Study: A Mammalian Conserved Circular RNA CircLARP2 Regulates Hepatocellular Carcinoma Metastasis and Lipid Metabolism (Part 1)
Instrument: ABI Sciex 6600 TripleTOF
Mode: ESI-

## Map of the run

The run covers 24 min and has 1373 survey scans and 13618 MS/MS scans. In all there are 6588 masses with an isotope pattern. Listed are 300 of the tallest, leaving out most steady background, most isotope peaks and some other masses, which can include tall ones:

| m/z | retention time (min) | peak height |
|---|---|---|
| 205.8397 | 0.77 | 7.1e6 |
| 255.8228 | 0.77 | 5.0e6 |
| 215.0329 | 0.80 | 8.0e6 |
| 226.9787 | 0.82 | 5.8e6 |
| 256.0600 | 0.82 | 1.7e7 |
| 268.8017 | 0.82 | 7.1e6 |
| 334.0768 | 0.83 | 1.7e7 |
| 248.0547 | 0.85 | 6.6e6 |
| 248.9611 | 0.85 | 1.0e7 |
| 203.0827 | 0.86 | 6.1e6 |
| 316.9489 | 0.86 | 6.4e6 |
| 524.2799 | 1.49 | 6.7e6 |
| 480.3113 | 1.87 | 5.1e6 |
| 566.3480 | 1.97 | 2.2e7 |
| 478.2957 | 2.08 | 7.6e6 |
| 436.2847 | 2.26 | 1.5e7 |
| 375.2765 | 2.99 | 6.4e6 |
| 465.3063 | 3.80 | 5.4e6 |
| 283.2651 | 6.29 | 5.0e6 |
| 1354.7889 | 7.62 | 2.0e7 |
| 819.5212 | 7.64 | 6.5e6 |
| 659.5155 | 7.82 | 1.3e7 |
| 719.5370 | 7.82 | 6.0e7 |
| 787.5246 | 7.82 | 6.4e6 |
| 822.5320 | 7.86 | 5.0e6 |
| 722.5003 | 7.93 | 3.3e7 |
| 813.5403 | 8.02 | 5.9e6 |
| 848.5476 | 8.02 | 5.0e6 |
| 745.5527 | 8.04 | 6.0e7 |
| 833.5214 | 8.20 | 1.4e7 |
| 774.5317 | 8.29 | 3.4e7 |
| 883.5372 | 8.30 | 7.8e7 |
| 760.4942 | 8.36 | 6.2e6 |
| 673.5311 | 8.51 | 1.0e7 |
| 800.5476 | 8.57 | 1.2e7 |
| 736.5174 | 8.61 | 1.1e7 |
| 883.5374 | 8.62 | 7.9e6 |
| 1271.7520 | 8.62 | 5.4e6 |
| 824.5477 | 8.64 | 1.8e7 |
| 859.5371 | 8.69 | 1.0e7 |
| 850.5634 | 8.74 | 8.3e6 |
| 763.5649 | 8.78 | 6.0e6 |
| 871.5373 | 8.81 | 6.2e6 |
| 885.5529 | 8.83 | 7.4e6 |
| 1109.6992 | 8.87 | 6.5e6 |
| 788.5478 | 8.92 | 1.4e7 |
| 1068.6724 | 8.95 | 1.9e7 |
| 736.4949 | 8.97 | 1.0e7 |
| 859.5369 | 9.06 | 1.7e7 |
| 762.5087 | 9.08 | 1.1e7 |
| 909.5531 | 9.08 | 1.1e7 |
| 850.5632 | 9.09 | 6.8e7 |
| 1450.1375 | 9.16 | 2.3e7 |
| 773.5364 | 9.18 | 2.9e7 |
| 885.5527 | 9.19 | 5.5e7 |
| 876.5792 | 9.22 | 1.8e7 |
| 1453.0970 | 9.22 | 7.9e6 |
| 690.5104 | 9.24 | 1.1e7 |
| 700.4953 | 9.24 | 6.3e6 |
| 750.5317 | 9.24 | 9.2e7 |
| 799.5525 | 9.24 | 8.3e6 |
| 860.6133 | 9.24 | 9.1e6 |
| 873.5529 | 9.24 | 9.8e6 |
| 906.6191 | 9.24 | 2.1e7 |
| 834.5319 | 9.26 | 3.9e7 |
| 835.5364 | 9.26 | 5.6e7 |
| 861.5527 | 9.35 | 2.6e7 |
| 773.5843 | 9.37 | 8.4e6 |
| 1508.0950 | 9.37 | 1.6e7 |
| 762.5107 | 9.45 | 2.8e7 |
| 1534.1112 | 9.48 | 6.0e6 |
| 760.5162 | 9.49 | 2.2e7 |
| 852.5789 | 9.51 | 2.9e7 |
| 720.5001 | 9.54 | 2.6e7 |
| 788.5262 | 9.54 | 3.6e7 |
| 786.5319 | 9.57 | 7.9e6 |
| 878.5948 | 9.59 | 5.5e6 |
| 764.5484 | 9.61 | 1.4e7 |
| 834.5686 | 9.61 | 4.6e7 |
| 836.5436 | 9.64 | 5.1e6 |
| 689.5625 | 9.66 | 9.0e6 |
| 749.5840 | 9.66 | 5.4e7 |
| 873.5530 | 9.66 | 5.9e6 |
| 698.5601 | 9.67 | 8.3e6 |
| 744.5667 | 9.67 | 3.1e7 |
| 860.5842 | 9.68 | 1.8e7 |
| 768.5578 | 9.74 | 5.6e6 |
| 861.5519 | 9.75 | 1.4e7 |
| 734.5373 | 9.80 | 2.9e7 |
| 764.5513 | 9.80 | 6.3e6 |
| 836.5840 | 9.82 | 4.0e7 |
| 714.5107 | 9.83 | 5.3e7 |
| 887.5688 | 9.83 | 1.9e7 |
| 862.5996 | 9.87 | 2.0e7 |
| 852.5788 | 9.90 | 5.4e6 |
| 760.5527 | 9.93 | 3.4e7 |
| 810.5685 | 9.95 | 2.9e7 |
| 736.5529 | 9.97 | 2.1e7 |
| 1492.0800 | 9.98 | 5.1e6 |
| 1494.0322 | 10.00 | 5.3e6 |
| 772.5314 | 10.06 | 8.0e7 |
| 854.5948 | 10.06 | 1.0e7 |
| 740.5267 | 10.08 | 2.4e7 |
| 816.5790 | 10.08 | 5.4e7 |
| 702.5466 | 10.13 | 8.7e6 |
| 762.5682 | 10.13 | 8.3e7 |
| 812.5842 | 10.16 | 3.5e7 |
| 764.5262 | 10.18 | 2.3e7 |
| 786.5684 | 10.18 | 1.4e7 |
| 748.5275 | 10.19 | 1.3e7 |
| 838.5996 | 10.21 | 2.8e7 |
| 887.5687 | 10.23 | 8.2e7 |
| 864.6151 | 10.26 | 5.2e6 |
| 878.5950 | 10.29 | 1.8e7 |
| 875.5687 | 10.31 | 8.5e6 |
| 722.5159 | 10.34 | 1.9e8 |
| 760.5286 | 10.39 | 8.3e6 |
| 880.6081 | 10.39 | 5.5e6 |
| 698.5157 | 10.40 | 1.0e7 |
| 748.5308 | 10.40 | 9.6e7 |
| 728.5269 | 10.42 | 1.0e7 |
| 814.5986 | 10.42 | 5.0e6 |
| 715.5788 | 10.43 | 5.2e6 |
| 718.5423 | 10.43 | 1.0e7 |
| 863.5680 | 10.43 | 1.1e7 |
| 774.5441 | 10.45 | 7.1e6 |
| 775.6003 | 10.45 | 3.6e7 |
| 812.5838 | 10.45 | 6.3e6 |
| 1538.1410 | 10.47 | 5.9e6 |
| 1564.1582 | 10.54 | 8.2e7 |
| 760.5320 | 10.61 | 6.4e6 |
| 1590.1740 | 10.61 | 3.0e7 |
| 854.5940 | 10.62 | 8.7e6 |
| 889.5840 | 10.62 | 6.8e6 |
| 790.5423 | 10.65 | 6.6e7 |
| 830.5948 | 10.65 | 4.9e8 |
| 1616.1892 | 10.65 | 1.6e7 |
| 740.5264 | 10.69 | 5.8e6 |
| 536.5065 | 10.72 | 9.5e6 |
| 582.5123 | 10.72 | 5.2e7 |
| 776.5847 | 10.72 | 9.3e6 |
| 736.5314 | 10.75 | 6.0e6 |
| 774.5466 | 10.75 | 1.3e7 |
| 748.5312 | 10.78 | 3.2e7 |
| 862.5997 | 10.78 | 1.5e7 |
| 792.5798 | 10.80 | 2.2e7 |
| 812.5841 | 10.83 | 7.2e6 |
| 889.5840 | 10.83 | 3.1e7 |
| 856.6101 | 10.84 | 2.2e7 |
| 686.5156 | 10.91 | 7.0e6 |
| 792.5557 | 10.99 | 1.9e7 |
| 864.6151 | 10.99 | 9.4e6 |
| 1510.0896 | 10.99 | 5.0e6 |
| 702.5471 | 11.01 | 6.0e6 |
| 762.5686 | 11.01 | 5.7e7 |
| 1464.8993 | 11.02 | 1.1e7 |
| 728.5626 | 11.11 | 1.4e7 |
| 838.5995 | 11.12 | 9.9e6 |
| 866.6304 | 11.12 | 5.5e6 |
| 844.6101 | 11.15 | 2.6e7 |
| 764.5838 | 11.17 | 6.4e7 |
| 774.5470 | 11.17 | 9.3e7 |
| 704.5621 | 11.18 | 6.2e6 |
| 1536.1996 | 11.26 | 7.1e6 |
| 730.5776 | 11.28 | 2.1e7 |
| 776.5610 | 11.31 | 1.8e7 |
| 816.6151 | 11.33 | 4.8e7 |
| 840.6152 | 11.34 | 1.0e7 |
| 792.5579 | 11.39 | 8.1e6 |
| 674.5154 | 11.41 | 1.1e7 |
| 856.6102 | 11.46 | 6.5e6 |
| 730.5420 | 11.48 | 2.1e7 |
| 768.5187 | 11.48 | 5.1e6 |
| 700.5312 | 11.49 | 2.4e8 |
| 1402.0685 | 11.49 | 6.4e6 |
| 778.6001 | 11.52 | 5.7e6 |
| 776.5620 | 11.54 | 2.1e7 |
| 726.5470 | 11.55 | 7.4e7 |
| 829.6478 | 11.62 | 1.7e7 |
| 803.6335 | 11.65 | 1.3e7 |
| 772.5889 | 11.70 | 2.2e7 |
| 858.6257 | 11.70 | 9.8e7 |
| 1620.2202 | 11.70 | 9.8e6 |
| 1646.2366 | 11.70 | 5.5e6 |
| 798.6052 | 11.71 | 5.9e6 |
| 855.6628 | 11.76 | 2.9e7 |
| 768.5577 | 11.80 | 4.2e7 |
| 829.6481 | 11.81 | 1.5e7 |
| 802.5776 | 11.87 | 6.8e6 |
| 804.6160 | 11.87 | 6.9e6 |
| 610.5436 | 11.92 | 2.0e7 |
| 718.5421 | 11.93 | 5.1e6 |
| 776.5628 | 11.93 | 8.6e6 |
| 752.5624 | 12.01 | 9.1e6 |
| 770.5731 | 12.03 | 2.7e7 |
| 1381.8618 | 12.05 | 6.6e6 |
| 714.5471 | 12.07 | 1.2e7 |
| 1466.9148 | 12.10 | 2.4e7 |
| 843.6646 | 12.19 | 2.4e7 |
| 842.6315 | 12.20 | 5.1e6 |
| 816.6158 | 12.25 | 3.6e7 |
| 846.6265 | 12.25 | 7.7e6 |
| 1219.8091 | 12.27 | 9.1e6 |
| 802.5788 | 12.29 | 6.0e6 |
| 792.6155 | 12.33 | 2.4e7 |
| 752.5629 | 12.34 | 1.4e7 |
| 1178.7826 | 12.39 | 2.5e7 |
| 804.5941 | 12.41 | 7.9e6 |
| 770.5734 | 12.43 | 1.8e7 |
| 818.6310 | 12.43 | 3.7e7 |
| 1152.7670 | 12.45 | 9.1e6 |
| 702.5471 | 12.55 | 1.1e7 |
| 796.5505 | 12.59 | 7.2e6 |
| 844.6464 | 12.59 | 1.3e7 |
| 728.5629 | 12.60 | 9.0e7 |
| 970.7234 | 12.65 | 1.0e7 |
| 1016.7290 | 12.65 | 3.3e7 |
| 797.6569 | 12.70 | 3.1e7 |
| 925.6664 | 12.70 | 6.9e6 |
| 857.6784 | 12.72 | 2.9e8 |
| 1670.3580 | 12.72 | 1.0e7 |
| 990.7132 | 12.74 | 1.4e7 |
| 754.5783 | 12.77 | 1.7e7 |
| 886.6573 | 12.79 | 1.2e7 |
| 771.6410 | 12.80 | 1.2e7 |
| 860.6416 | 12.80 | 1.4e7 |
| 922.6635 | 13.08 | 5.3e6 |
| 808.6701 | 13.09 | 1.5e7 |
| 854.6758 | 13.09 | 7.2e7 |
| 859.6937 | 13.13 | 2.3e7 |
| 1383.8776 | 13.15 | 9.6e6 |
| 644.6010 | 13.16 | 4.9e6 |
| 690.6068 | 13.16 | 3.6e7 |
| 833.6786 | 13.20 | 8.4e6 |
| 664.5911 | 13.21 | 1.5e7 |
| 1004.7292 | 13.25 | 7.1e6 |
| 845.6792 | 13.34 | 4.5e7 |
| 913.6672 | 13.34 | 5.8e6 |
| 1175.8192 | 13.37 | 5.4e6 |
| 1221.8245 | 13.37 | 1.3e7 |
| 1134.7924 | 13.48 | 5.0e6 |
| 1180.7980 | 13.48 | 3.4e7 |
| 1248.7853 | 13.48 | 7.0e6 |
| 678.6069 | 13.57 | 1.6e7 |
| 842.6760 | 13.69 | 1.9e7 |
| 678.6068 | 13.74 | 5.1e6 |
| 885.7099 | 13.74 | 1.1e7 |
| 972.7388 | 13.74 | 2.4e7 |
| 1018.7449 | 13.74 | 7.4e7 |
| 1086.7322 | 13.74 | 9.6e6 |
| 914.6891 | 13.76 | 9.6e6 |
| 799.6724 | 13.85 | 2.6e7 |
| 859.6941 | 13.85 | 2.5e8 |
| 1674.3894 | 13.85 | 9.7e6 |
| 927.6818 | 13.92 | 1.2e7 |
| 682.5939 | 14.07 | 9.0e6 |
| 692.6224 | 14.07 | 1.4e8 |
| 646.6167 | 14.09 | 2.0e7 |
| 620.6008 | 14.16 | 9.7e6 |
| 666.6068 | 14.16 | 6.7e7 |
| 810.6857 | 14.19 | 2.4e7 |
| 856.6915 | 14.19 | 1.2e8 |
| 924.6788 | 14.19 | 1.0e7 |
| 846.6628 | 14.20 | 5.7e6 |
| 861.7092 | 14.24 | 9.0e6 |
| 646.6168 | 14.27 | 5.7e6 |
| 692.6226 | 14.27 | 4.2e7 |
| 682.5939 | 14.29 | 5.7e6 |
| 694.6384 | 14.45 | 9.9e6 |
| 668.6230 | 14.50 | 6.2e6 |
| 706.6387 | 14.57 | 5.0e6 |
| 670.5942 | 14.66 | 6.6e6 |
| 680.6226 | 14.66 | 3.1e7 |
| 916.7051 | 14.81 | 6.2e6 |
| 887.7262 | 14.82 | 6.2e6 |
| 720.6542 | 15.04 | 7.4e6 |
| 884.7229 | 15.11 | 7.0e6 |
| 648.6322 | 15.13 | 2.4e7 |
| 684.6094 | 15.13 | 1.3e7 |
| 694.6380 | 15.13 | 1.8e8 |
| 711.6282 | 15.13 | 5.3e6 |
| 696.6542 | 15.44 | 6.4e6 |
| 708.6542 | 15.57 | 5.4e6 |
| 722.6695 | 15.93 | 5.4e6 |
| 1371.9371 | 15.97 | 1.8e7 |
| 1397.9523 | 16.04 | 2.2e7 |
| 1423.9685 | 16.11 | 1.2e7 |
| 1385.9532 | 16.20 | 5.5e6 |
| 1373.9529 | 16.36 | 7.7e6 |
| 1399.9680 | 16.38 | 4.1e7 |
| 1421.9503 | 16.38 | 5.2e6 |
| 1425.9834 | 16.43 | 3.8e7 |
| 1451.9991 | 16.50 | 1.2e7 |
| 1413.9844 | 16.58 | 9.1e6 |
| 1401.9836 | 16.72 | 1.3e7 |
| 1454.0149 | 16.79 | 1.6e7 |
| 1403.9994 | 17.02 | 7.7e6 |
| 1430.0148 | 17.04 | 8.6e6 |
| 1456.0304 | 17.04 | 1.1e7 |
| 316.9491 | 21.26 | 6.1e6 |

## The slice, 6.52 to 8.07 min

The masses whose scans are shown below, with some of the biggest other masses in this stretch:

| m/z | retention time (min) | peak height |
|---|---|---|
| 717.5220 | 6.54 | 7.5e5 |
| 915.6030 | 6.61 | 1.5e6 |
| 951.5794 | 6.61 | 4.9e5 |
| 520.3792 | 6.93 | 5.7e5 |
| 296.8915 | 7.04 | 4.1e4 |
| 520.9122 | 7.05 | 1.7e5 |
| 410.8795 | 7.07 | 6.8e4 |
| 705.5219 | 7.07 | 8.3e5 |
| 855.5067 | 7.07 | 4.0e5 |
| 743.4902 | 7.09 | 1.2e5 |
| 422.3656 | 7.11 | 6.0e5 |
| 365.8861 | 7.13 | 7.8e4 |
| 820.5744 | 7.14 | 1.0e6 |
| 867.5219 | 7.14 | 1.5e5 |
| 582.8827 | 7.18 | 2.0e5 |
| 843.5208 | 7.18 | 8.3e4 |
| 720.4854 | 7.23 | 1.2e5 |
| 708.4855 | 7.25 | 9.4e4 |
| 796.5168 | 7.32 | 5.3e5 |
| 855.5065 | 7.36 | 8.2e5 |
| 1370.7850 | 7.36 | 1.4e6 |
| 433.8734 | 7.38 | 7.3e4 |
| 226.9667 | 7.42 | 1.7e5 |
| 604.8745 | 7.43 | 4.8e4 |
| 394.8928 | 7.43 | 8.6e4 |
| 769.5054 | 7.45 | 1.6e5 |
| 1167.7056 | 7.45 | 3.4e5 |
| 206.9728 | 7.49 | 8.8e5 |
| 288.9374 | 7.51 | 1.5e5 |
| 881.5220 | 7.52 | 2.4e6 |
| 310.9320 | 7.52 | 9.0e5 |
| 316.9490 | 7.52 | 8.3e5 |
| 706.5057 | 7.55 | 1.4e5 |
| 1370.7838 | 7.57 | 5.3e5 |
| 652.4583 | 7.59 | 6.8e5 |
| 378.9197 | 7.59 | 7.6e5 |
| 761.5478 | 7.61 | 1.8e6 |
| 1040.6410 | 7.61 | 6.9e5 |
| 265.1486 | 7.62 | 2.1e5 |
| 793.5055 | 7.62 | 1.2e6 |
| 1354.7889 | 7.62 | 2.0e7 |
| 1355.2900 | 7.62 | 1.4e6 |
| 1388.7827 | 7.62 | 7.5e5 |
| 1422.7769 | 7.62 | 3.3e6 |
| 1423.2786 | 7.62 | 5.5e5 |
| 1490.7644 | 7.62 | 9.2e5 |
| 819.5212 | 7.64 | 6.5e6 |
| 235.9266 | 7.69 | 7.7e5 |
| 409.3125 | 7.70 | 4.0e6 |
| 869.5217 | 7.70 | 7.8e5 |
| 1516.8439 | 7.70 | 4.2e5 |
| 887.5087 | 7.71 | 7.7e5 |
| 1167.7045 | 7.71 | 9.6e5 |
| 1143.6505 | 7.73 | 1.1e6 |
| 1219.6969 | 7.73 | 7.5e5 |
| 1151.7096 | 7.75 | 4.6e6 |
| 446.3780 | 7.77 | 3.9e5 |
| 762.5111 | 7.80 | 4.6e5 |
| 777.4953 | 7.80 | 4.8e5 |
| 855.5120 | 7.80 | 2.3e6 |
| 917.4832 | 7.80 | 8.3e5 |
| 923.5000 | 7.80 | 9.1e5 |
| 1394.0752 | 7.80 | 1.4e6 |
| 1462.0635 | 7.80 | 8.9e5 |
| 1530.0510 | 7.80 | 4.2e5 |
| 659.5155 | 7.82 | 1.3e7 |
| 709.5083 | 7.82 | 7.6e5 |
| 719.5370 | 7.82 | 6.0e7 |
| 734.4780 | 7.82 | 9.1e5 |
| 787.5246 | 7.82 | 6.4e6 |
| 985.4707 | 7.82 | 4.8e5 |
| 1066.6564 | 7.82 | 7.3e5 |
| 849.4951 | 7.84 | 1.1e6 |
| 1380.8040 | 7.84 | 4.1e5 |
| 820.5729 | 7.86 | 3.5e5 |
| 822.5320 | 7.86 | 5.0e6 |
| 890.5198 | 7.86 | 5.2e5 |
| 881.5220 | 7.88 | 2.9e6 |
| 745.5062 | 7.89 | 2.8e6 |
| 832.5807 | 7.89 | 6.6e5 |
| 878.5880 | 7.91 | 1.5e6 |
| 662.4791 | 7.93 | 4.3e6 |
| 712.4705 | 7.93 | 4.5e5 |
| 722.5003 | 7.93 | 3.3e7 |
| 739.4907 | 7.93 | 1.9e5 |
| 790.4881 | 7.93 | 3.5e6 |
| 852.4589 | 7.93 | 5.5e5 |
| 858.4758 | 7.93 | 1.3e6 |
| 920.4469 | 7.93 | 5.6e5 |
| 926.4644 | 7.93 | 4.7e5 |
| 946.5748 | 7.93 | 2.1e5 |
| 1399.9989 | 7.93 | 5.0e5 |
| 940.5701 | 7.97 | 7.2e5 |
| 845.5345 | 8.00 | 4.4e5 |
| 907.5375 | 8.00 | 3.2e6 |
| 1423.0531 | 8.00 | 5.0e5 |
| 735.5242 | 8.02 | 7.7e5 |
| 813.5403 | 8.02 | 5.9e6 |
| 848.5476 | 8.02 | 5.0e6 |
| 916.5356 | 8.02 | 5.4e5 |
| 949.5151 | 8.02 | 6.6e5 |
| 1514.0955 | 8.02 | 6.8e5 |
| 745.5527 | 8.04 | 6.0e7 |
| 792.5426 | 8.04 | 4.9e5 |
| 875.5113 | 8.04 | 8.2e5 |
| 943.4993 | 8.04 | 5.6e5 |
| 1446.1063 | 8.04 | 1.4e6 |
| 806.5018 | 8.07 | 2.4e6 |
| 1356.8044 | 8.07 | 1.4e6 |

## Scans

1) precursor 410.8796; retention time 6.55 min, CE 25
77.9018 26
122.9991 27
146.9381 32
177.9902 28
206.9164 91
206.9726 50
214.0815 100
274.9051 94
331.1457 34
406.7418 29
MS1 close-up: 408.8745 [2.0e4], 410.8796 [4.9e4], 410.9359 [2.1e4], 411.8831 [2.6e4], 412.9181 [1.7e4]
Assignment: Likely inorganic or metal-containing ion. A better scan would help confirm this. Confidence 0.78.

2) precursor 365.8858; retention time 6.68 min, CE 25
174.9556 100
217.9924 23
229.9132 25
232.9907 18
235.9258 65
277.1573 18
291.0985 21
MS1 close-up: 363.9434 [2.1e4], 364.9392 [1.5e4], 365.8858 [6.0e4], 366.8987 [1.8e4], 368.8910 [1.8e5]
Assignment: Likely inorganic or metal-containing ion. A better scan would help confirm this. Confidence 0.78.

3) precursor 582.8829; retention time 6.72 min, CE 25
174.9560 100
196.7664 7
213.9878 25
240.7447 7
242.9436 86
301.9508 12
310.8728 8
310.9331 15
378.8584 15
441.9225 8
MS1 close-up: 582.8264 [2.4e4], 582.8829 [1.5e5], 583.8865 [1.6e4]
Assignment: Likely inorganic or metal-containing ion. Confidence 0.80.

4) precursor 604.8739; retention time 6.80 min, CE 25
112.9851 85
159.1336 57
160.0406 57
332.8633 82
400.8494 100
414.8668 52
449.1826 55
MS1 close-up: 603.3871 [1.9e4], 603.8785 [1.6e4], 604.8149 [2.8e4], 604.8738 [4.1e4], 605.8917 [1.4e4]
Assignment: Likely inorganic or metal-containing ion. Confidence 0.65.

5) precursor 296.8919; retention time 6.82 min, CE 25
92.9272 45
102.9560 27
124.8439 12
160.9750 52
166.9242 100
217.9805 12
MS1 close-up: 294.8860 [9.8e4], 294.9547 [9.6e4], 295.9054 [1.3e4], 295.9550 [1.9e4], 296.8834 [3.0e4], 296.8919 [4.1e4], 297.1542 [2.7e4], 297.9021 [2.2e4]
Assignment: Likely inorganic or metal-containing ion. Confidence 0.80. The spectrum may be mixed.

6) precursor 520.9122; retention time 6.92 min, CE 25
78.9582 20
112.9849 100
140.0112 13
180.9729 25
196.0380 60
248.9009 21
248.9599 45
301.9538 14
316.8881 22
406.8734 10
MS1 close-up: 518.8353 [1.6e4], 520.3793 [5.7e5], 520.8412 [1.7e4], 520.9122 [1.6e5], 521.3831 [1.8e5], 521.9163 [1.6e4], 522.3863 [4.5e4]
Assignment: Likely inorganic or metal-containing ion. Confidence 0.80. The spectrum may be mixed.

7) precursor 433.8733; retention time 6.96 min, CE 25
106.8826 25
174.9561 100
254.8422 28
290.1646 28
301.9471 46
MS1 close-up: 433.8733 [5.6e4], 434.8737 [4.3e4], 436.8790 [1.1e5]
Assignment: Likely inorganic or metal-containing ion. Confidence 0.65.

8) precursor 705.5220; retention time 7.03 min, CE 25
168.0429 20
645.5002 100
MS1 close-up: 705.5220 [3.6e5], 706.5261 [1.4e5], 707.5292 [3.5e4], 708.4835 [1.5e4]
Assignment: Fragments are those of a sphingomyelin. Mass fits SM 31:1;O2, C36H73N2O6P, as [M+HCOO]-.
Peak formulas, by exact mass: 168.0429 C4H11NO4P-; 645.5002 C35H70N2O6P- loss of C2H4O2

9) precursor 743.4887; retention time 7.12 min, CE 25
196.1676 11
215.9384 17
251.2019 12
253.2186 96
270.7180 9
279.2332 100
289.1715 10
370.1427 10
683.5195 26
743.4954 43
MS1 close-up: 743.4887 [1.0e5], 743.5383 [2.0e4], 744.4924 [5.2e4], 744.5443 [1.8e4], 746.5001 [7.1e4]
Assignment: Ion formula probably C40H72O10P-.
Peak formulas, by exact mass: 251.2019 C16H27O2-; 253.2186 C16H29O2-; 279.2332 C18H31O2-; 370.1427 C21H22O6-•; 743.4954 C40H72O10P- precursor

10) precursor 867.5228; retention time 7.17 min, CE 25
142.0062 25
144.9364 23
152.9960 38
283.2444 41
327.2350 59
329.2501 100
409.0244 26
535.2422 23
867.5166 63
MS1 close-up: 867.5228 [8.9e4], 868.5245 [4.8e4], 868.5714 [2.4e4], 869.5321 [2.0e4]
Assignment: The fragments point to phosphatidylglycerol (or its isomer BMP): PG 22:5_22:6, C50H77O10P, [M-H]-. Double-bond positions are not determined.
Peak formulas, by exact mass: 152.9960 C3H6O5P-; 283.2444 C21H31-; 329.2501 C22H33O2-; 867.5166 C50H76O10P- precursor

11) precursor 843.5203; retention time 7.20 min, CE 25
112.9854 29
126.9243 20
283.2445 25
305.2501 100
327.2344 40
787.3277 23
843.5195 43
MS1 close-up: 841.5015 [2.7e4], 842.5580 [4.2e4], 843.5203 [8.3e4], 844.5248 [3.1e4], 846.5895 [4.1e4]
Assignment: Ion C48H76O10P-, likely [M-H]- of C48H77O10P; structure open. Confidence 0.96. Likely class: Glycerophospholipids.
Peak formulas, by exact mass: 283.2445 C21H31-; 305.2501 C20H33O2-; 327.2344 C22H31O2-; 843.5195 C48H76O10P- precursor

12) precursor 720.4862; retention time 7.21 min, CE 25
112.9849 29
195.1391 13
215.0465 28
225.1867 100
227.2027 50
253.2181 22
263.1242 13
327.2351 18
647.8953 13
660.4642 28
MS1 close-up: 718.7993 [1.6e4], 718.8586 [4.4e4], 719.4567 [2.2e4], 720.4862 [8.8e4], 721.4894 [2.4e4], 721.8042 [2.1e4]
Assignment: The fragments point to phosphatidylcholine: PC 14:0_14:1, C36H70NO8P, [M+HCOO]-.
Peak formulas, by exact mass: 195.1391 C12H19O2-; 225.1867 C14H25O2-; 227.2027 C14H27O2-; 253.2181 C16H29O2-; 660.4642 C35H67NO8P- loss of C2H4O2

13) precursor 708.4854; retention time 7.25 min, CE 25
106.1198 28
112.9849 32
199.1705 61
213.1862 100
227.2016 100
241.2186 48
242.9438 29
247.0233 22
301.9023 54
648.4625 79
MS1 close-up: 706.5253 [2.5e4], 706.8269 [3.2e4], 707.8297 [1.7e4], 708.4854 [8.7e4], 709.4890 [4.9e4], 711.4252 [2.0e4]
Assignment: Fragments are those of a phosphatidylcholine. Mass fits PC 27:0, C35H70NO8P, as [M+HCOO]-.
Peak formulas, by exact mass: 199.1705 C12H23O2-; 213.1862 C13H25O2-; 227.2016 C14H27O2-; 241.2186 C15H29O2-; 247.0233 C5H12O9P-; 648.4625 C34H67NO8P- loss of C2H4O2

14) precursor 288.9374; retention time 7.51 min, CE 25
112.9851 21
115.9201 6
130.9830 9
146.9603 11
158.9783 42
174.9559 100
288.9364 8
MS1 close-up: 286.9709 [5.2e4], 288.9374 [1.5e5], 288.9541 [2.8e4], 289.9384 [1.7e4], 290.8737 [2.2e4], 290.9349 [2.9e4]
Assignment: Likely inorganic or metal-containing ion. Confidence 0.80.

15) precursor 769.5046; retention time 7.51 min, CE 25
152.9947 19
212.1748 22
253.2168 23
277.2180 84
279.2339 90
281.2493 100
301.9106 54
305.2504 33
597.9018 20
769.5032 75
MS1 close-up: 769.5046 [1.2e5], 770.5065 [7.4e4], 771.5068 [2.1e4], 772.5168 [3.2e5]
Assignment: Ion C42H74O10P-, likely [M-H]- of C42H75O10P; structure open. A better scan would help confirm this. Confidence 0.93.
Peak formulas, by exact mass: 277.2180 C18H29O2-; 279.2339 C18H31O2-; 281.2493 C18H33O2-; 305.2504 C20H33O2-; 769.5032 C42H74O10P- precursor

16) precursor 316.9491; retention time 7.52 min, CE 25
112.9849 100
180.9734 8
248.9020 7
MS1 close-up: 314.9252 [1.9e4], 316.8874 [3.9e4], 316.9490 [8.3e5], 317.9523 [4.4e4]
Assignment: Likely inorganic or metal-containing ion. Confidence 0.80.

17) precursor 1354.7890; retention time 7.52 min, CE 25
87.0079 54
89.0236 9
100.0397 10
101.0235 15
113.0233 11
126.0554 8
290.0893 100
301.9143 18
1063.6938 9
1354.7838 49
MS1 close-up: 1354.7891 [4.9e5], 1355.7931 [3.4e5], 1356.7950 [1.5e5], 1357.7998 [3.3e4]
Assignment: Tentatively CCCCCCCCCCCCCC=CC(O)C(COC1OC(CO)C(OC2OC(CO)C(OC3OC(COC4(C(=O)O)CC(O)C(NC(C)=O)C(C(O)C(O)CO)O4)C(O)C(O)C3NC(C)=O)C(O)C2O)C(O)C1O)NC(=O)CCCCCCCCCCCCCCC or a related isomer (C65H117N3O26, [M-H]-). Confidence 0.53. Likely class: Sphingolipids.
Peak formulas, by exact mass: 100.0397 C4H6NO2-; 113.0233 C3H3N3O2-•; 290.0893 C11H16NO8-; 1354.7838 C65H116N3O26- precursor

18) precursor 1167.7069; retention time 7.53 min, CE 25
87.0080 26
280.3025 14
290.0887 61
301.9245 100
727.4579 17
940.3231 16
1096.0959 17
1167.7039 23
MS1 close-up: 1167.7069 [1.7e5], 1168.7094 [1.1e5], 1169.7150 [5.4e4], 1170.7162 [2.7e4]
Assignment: Ion formula probably C57H103N2O22-. A better scan would help confirm this.

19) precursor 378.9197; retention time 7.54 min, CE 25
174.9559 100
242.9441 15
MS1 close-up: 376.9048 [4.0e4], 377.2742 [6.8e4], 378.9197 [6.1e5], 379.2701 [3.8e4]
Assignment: Likely inorganic or metal-containing ion. Confidence 0.80.

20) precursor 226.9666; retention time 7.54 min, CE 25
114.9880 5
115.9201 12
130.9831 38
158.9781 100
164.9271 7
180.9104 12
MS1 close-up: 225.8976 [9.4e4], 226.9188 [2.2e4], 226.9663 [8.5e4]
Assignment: Likely inorganic or metal-containing ion. Confidence 0.80.

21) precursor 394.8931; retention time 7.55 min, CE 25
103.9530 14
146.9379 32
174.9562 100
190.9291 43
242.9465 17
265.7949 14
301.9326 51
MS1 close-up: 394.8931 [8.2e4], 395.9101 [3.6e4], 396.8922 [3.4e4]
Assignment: Likely inorganic or metal-containing ion. Confidence 0.80.

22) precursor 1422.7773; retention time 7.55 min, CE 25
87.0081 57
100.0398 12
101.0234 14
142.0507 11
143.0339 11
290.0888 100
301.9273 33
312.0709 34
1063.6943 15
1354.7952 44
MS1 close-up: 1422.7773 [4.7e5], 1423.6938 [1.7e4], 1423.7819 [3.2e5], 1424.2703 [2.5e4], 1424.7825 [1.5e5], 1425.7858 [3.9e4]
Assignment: Appears at about the same time as scan 17, and the two masses fit one molecule, C65H117N3O26, as [M-H]- there and [M-H+HCOONa]- here. Tentatively CCCCCCCCCCCCCC=CC(O)C(COC1OC(CO)C(OC2OC(CO)C(OC3OC(COC4(C(=O)O)CC(O)C(NC(C)=O)C(C(O)C(O)CO)O4)C(O)C(O)C3NC(C)=O)C(O)C2O)C(O)C1O)NC(=O)CCCCCCCCCCCCCCC or a related isomer (C65H117N3O26, [M-H+HCOONa]-). Confidence 0.52. Likely class: Sphingolipids. Another ion of the same compound would help confirm this.
Peak formulas, by exact mass: 100.0398 C4H6NO2-; 142.0507 C6H8NO3-; 290.0888 C11H16NO8-; 312.0709 C11H15NNaO8-

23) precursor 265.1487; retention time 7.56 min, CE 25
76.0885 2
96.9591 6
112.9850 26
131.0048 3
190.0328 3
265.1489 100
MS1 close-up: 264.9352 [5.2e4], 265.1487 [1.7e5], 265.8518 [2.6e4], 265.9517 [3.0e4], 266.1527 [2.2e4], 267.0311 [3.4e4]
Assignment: Ion formula probably C12H25O4S-. A better scan would help confirm this.

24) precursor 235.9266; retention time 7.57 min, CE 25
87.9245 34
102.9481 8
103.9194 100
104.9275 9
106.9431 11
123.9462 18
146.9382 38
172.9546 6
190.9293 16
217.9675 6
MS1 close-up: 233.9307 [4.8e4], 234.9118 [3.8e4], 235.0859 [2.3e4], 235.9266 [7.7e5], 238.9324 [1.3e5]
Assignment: Likely inorganic or metal-containing ion. Confidence 0.80.

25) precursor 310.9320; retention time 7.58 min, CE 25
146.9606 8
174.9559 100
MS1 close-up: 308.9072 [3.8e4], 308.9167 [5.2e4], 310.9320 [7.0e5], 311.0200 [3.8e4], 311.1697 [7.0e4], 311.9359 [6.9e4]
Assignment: Likely inorganic or metal-containing ion. Confidence 0.80.

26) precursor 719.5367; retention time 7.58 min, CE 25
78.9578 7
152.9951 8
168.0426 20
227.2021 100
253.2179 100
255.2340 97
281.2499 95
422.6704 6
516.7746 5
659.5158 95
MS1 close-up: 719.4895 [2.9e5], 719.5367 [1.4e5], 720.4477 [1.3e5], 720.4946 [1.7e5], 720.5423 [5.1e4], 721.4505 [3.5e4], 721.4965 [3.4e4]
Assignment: Ion formula probably C38H76N2O8P-. Confidence 0.83. The spectrum may be mixed.
Peak formulas, by exact mass: 168.0426 C8H8O4-•; 227.2021 C14H27O2-; 253.2179 C16H29O2-; 255.2340 C16H31O2-; 281.2499 C18H33O2-; 659.5158 C36H72N2O6P- loss of C2H4O2

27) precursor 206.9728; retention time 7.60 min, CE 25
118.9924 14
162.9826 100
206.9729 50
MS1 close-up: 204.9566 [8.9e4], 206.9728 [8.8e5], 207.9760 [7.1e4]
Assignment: Likely inorganic or metal-containing ion. Confidence 0.80.

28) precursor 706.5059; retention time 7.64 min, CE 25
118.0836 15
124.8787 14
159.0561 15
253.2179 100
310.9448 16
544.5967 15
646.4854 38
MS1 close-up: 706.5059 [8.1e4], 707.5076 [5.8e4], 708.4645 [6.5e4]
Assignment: Ion formula probably C37H73NO9P-. Confidence 0.65.
Peak formulas, by exact mass: 253.2179 C16H29O2-; 646.4854 C35H69NO7P- loss of C2H4O2

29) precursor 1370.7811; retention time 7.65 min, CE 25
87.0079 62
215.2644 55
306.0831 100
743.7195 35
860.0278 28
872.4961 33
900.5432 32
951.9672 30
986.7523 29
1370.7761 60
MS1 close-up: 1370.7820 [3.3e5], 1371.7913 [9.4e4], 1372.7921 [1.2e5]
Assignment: Tentatively CCCCCCCCCCCCCC=CC(O)C(COC1OC(CO)C(OC2OC(CO)C(OC3OC(CO)C(O)C(O)C3NC(C)=O)C(OC3(C(=O)O)CC(O)C(NC(=O)CO)C(C(O)C(O)CO)O3)C2O)C(O)C1O)NC(=O)CCCCCCCCCCCCCCC or a related isomer (C65H117N3O27, [M-H]-). Confidence 0.52. Likely class: Sphingolipids. A better scan would help confirm this.
Peak formulas, by exact mass: 306.0831 C11H16NO9-; 1370.7761 C65H116N3O27- precursor
Candidates for C65H117N3O27 [M-H]-, with the chance of each: CCCCCCCCCCCCCC=CC(O)C(COC1OC(CO)C(OC2OC(CO)C(OC3OC(CO)C(O)C(O)C3NC(C)=O)C(OC3(C(=O)O)CC(O)C(NC(=O)CO)C(C(O)C(O)CO)O3)C2O)C(O)C1O)NC(=O)CCCCCCCCCCCCCCC 35%; other 65%

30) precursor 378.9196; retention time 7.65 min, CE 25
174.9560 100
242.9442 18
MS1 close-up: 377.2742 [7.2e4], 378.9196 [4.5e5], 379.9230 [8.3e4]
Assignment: Likely inorganic or metal-containing ion. Confidence 0.80.

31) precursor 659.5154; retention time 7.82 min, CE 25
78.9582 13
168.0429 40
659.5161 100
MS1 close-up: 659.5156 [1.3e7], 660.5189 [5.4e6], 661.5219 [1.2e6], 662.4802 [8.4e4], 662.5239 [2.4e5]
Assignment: Ion C36H72N2O6P-, likely [M-H]- of C36H73N2O6P; structure open. Confidence 0.98. Likely class: Sphingolipids.
Peak formulas, by exact mass: 168.0429 C4H11NO4P-; 659.5161 C36H72N2O6P- precursor

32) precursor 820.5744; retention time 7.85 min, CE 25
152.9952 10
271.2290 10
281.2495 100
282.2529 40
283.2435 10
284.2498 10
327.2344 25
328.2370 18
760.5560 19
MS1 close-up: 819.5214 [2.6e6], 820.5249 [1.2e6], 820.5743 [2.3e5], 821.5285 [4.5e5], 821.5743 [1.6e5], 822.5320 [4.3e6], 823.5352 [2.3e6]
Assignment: Tentatively the lipid PC 34:1;O (C42H82NO9P, [M+HCOO]-). Confidence 0.52. The spectrum may be mixed.
Peak formulas, by exact mass: 271.2290 C16H31O3-; 281.2495 C18H33O2-; 283.2435 C21H31-; 327.2344 C22H31O2-

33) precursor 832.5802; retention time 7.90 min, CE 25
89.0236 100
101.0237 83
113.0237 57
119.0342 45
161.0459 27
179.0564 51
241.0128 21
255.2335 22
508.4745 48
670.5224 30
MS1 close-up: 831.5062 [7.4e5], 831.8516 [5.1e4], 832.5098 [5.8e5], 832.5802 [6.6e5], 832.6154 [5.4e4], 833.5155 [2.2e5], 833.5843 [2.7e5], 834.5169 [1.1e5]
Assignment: Ion formula probably C44H82NO13-.

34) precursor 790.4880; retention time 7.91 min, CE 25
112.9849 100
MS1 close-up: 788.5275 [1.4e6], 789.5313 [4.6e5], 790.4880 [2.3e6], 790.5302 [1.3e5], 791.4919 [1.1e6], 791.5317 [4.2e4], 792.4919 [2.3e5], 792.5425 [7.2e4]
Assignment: The ion is C38H74NNaO12P-. Another ion of the same compound would help confirm this.

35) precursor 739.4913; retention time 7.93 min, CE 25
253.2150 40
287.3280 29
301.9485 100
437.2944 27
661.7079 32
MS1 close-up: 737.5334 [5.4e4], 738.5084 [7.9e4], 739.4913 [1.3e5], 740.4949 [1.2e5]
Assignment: Ion formula probably C38H74ClNO8P-. What was isolated is the M+1 isotope of that ion.

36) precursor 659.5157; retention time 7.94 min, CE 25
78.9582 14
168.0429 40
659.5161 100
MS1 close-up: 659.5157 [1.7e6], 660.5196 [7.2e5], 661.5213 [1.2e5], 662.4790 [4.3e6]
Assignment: Ion C36H72N2O6P-, likely [M-H]- of C36H73N2O6P; structure open. Confidence 0.98. Likely class: Sphingolipids.
Peak formulas, by exact mass: 168.0429 C4H11NO4P-; 659.5161 C36H72N2O6P- precursor

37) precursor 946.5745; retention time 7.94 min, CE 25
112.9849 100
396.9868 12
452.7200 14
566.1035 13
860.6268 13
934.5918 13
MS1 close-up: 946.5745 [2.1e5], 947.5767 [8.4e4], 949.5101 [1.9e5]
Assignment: Ion formula probably C46H83F3NO15-. Another ion of the same compound would help confirm this.

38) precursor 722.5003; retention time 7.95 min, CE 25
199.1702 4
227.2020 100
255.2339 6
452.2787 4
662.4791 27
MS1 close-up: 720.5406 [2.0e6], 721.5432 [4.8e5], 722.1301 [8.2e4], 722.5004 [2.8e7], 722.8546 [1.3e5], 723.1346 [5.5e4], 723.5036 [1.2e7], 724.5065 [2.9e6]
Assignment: PC 14:0_14:0, C36H72NO8P, [M+HCOO]-; phosphatidylcholine by its class-specific fragments.
Peak formulas, by exact mass: 199.1702 C12H23O2-; 227.2020 C14H27O2-; 255.2339 C16H31O2-; 452.2787 C21H43NO7P-; 662.4791 C35H69NO8P- loss of C2H4O2

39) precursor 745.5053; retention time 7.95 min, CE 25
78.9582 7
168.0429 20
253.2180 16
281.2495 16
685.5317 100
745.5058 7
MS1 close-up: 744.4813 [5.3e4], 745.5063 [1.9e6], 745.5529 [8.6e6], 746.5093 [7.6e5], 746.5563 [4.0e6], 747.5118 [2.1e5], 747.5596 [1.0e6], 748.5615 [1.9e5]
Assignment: The ion is C40H74O10P-. A better scan would help confirm this. The spectrum may be mixed.

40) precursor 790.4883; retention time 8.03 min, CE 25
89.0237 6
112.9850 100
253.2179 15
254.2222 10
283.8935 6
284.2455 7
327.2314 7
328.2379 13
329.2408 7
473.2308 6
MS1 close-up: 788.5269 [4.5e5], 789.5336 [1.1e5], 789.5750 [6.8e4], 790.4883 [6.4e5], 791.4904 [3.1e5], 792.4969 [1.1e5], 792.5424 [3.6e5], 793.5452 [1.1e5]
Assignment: Appears at about the same time as scan 38, and together they fit one molecule, C36H72NO8P, as [M+HCOO]- there and [M+HCOO+HCOONa]- here. So this ion is probably C38H74NNaO12P-.

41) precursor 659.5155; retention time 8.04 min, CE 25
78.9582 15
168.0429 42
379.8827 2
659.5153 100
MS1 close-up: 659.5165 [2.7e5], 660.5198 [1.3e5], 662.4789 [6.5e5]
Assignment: Ion C36H72N2O6P-, likely [M-H]- of C36H73N2O6P; structure open. Confidence 0.72.
Peak formulas, by exact mass: 168.0429 C4H11NO4P-; 659.5153 C36H72N2O6P- precursor
Candidates for C36H73N2O6P [M-H]-, with the chance of each: CCCC(C)(C)CC(C)(C)CCC=CC(O)C(C)(COP(=O)(O)OCCN(C)C)NC(=O)CCCC(C)(C)CC(C)(C)CCC 11%; other 89%

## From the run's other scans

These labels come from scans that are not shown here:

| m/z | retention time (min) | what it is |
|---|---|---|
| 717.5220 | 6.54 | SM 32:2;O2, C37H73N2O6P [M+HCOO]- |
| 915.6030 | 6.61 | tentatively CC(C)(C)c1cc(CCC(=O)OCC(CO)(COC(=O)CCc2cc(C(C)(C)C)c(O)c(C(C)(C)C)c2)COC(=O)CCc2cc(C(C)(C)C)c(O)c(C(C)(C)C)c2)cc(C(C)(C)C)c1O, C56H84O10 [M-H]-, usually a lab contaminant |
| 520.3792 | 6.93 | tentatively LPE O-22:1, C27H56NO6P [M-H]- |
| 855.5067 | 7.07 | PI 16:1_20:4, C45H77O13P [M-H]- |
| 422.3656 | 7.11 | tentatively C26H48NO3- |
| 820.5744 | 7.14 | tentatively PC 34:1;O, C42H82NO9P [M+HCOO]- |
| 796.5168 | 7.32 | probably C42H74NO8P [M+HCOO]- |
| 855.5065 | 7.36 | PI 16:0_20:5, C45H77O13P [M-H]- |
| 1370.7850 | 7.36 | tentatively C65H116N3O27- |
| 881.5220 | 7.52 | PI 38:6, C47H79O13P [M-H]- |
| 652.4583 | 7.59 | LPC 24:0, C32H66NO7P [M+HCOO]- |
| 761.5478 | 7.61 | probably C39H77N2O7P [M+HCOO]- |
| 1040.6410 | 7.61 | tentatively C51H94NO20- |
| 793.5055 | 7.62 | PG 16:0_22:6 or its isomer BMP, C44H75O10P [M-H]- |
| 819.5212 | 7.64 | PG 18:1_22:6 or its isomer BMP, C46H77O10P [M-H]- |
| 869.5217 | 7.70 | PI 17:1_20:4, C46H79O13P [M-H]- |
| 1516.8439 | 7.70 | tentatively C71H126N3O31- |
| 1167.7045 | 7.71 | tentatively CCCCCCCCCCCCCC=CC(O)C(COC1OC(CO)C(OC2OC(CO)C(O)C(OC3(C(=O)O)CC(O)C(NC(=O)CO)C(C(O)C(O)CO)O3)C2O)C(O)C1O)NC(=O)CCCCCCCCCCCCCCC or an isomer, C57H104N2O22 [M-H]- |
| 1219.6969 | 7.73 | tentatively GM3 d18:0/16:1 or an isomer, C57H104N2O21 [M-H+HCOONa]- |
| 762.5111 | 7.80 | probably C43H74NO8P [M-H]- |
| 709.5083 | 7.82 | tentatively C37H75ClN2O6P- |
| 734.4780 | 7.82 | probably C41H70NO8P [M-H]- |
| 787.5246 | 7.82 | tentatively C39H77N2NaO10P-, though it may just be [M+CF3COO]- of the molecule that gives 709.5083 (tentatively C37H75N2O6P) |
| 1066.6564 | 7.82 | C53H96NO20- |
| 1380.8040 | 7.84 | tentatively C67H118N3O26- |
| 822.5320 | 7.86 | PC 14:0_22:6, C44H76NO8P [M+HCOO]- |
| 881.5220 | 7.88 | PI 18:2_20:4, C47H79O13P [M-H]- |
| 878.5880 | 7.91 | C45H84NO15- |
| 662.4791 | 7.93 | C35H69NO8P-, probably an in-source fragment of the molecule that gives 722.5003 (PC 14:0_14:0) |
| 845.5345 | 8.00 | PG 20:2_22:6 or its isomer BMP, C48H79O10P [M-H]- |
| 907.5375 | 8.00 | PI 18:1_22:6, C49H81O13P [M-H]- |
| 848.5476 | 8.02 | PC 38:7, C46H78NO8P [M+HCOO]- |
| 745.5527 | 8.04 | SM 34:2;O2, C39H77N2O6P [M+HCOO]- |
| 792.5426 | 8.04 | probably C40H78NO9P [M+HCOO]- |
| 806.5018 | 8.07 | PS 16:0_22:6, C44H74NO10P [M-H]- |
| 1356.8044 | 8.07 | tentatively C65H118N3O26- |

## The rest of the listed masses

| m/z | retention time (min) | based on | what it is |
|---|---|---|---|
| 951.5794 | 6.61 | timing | probably [M+Cl]- of the molecule that gives 915.6030 (C56H84O10), usually a lab contaminant |
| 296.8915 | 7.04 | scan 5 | probably an inorganic or metal-containing ion |
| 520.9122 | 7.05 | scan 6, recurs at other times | probably an inorganic or metal-containing ion (perhaps background, or a peak's tail) |
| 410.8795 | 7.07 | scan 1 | probably an inorganic or metal-containing ion |
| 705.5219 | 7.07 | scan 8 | SM 31:1;O2, C36H73N2O6P [M+HCOO]- |
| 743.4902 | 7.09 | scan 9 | tentatively C40H72O10P- |
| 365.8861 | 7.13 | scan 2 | probably an inorganic or metal-containing ion |
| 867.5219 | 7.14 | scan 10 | PG 22:5_22:6 or its isomer BMP, C50H77O10P [M-H]- |
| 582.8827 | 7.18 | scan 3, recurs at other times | probably an inorganic or metal-containing ion (perhaps background, or a peak's tail) |
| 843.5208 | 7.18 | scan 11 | probably C48H77O10P [M-H]- |
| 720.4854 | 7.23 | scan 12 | PC 14:0_14:1, C36H70NO8P [M+HCOO]- |
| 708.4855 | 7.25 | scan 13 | PC 27:0, C35H70NO8P [M+HCOO]- |
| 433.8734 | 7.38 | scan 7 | probably an inorganic or metal-containing ion |
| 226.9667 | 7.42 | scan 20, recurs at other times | probably an inorganic or metal-containing ion (perhaps background, or a peak's tail) |
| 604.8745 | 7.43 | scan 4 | probably an inorganic or metal-containing ion |
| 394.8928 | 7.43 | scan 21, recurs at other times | probably an inorganic or metal-containing ion (perhaps background, or a peak's tail) |
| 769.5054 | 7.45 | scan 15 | probably C42H75O10P [M-H]- |
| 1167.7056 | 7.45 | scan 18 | tentatively C57H103N2O22- |
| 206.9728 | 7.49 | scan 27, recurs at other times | probably an inorganic or metal-containing ion (perhaps background, or a peak's tail) |
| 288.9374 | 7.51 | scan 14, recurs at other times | probably an inorganic or metal-containing ion (perhaps background, or a peak's tail) |
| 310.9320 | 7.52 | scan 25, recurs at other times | probably an inorganic or metal-containing ion (perhaps background, or a peak's tail) |
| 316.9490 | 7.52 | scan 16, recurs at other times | probably an inorganic or metal-containing ion (perhaps background, or a peak's tail) |
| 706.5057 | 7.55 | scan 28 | tentatively C37H73NO9P- |
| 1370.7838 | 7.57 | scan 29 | tentatively CCCCCCCCCCCCCC=CC(O)C(COC1OC(CO)C(OC2OC(CO)C(OC3OC(CO)C(O)C(O)C3NC(C)=O)C(OC3(C(=O)O)CC(O)C(NC(=O)CO)C(C(O)C(O)CO)O3)C2O)C(O)C1O)NC(=O)CCCCCCCCCCCCCCC or an isomer, C65H117N3O27 [M-H]- |
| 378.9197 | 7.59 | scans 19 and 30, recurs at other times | probably an inorganic or metal-containing ion (perhaps background, or a peak's tail) |
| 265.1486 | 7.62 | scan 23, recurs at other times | tentatively C12H25O4S- (perhaps background, or a peak's tail) |
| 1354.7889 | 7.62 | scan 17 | tentatively CCCCCCCCCCCCCC=CC(O)C(COC1OC(CO)C(OC2OC(CO)C(OC3OC(COC4(C(=O)O)CC(O)C(NC(C)=O)C(C(O)C(O)CO)O4)C(O)C(O)C3NC(C)=O)C(O)C2O)C(O)C1O)NC(=O)CCCCCCCCCCCCCCC or an isomer, C65H117N3O26 [M-H]- |
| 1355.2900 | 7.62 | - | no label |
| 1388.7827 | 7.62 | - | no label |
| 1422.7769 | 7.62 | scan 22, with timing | probably [M-H+HCOONa]- of the molecule that gives 1354.7889 (C65H117N3O26) |
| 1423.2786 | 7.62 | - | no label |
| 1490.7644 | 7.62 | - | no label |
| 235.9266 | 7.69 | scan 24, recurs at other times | probably an inorganic or metal-containing ion (perhaps background, or a peak's tail) |
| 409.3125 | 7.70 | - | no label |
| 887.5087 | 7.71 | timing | probably [M-H+HCOONa]- of the molecule that gives 819.5212 (PG 18:1_22:6 or its isomer BMP) |
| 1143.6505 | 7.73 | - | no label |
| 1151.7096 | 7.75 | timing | probably [M-H]- of the molecule that gives 1219.6969 (tentatively GM3 d18:0/16:1 or an isomer) |
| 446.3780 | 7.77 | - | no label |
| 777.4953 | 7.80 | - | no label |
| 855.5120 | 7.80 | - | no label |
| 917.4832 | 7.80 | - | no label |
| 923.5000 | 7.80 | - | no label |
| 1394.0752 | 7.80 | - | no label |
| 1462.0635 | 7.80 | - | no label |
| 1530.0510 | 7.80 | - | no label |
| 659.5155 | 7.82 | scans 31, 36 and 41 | probably C36H73N2O6P [M-H]- |
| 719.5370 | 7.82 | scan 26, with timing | probably [M+HCOO]- of the molecule that gives 709.5083 (tentatively C37H75N2O6P) |
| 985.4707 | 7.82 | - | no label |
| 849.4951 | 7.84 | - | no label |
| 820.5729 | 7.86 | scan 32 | tentatively PC 34:1;O, C42H82NO9P [M+HCOO]- (the spectrum may be mixed) |
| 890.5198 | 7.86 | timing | probably [M+HCOO+HCOONa]- of the molecule that gives 822.5320 (PC 14:0_22:6) |
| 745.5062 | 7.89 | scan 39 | probably C40H74O10P- (the spectrum may be mixed) |
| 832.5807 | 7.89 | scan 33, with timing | probably [M-H]- of the molecule that gives 878.5880 (C44H83NO13) |
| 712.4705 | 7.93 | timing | probably [M+Cl]- of the molecule that gives 722.5003 (PC 14:0_14:0) |
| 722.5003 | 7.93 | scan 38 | PC 14:0_14:0, C36H72NO8P [M+HCOO]- |
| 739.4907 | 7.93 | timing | probably [M+NO3]- of the molecule that gives 722.5003 (PC 14:0_14:0) |
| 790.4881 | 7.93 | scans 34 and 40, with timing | probably [M+HCOO+HCOONa]- of the molecule that gives 722.5003 (PC 14:0_14:0) |
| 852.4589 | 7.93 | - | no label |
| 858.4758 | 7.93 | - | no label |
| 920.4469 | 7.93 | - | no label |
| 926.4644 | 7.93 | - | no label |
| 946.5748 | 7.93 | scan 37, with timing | tentatively C46H83F3NO15-, though it may just be [M+HCOO+HCOONa]- of the molecule that gives 878.5880 (C44H83NO13) |
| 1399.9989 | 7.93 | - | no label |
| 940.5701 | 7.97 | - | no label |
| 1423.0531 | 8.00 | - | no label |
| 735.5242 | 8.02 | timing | probably [M+Cl]- of the molecule that gives 745.5527 (SM 34:2;O2) |
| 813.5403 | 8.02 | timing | probably [M+HCOO+HCOONa]- of the molecule that gives 745.5527 (SM 34:2;O2) |
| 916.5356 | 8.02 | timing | probably [M+HCOO+HCOONa]- of the molecule that gives 848.5476 (PC 38:7) |
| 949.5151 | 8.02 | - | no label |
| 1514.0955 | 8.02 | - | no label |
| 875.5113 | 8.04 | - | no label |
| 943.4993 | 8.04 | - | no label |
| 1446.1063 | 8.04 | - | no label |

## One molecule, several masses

- At 6.61 min, 2 masses probably come from one molecule, tentatively CC(C)(C)c1cc(CCC(=O)OCC(CO)(COC(=O)CCc2cc(C(C)(C)C)c(O)c(C(C)(C)C)c2)COC(=O)CCc2cc(C(C)(C)C)c(O)c(C(C)(C)C)c2)cc(C(C)(C)C)c1O (C56H84O10), usually a lab contaminant: 915.6030 [M-H]- and 951.5794 [M+Cl]-.
- At 7.62 min, 2 masses probably come from one molecule, tentatively CCCCCCCCCCCCCC=CC(O)C(COC1OC(CO)C(OC2OC(CO)C(OC3OC(COC4(C(=O)O)CC(O)C(NC(C)=O)C(C(O)C(O)CO)O4)C(O)C(O)C3NC(C)=O)C(O)C2O)C(O)C1O)NC(=O)CCCCCCCCCCCCCCC or an isomer (C65H117N3O26): 1354.7889 [M-H]- and 1422.7769 [M-H+HCOONa]-.
- At 7.64 min, 2 masses probably come from one molecule, PG 18:1_22:6 or its isomer BMP (C46H77O10P): 819.5212 [M-H]- and 887.5087 [M-H+HCOONa]-.
- At 7.73 min, 2 masses probably come from one molecule, tentatively GM3 d18:0/16:1 or an isomer (C57H104N2O21): 1219.6969 [M-H+HCOONa]- and 1151.7096 [M-H]-.
- At 7.82 min, 2 masses probably come from one molecule, C37H75N2O6P: 709.5083 [M+Cl]- and 719.5370 [M+HCOO]-.
- At 7.86 min, 2 masses probably come from one molecule, PC 14:0_22:6 (C44H76NO8P): 822.5320 [M+HCOO]- and 890.5198 [M+HCOO+HCOONa]-.
- At 7.91 min, 2 masses probably come from one molecule, C44H83NO13: 878.5880 [M+HCOO]- and 832.5807 [M-H]-.
- At 7.93 min, 5 masses probably come from one molecule, PC 14:0_14:0 (C36H72NO8P): 722.5003 [M+HCOO]-, 712.4705 [M+Cl]-, 739.4907 [M+NO3]-, 790.4881 [M+HCOO+HCOONa]- and 662.4791 fragment.
- At 8.02 min, 2 masses probably come from one molecule, PC 38:7 (C46H78NO8P): 848.5476 [M+HCOO]- and 916.5356 [M+HCOO+HCOONa]-.
- At 8.04 min, 3 masses probably come from one molecule, SM 34:2;O2 (C39H77N2O6P): 745.5527 [M+HCOO]-, 735.5242 [M+Cl]- and 813.5403 [M+HCOO+HCOONa]-.